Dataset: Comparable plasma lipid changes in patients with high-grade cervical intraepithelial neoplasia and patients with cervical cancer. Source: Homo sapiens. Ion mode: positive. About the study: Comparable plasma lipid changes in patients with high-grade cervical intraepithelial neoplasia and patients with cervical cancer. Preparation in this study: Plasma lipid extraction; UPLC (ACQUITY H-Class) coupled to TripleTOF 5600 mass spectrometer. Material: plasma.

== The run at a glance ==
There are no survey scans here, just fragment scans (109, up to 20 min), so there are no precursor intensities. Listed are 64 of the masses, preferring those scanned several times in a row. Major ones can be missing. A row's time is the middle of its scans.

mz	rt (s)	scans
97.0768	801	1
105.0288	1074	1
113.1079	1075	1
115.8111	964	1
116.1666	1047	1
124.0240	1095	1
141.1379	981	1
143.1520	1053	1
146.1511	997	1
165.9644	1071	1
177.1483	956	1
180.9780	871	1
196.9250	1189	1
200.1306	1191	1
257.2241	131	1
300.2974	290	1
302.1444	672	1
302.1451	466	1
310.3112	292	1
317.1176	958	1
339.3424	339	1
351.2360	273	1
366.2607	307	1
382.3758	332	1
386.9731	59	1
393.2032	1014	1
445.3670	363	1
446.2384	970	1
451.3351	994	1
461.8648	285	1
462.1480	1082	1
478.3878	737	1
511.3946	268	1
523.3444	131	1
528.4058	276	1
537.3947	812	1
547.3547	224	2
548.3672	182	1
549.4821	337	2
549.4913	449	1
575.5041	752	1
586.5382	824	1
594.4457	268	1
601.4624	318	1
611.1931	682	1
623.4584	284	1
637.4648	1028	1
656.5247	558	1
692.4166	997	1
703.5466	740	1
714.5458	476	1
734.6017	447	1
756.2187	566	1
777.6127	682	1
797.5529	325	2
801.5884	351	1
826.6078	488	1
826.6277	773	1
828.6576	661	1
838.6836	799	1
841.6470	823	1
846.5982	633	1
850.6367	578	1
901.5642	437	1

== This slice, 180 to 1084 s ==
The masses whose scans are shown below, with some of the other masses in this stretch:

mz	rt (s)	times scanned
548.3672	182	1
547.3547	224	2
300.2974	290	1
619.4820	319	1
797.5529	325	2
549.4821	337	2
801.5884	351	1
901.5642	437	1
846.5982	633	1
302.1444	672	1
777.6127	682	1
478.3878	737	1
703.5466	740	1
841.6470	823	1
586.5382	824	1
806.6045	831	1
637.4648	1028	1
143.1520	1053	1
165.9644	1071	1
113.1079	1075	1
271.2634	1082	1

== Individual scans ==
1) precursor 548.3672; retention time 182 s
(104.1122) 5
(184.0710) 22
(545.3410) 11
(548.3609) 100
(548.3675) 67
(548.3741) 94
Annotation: Ion formula probably C28H55NO7P+.

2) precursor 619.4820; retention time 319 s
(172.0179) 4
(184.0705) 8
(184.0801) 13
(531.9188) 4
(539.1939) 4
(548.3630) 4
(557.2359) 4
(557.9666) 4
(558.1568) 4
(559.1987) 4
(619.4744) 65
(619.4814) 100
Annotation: Ion formula probably C33H68N2O6P+.

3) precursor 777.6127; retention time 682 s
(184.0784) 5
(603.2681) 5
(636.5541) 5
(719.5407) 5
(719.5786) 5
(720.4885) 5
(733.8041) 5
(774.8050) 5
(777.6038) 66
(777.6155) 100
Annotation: Ion formula probably C42H86N2O8P+.

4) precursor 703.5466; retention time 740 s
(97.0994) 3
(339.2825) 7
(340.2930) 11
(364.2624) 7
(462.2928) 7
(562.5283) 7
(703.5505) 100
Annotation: Ion formula probably C39H77NO7P+. The selected precursor is its M+1 isotope peak. Confidence 0.78.

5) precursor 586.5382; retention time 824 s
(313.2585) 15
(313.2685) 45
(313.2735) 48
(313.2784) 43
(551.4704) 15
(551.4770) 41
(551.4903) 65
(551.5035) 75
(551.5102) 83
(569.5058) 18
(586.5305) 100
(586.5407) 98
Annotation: Ion formula probably C35H72NO5+. This scan alone may not settle the call.

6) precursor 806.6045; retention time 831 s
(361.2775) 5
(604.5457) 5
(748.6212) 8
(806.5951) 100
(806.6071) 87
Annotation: Ion formula probably C47H85NO7P+. This scan alone may not settle the call. Confidence 0.80.

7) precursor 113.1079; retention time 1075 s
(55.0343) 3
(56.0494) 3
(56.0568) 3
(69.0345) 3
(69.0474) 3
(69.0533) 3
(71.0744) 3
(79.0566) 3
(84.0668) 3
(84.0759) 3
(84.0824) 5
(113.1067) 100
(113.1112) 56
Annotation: Ion formula probably C6H13N2+.

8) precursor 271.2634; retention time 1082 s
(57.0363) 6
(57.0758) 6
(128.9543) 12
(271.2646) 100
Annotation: Ion formula probably C17H35O2+.

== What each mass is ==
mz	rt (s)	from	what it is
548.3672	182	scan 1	tentatively C28H55NO7P+
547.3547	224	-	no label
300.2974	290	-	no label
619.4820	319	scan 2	tentatively C33H68N2O6P+
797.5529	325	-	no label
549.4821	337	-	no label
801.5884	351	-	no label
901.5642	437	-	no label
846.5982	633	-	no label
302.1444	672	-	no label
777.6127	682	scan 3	tentatively C42H86N2O8P+
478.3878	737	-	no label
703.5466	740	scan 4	perhaps an isotope peak of C39H77NO7P+
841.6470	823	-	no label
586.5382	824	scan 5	tentatively C35H72NO5+
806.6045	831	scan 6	tentatively C47H85NO7P+
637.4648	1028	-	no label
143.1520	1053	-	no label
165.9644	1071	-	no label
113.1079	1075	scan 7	tentatively C6H13N2+
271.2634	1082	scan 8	tentatively C17H35O2+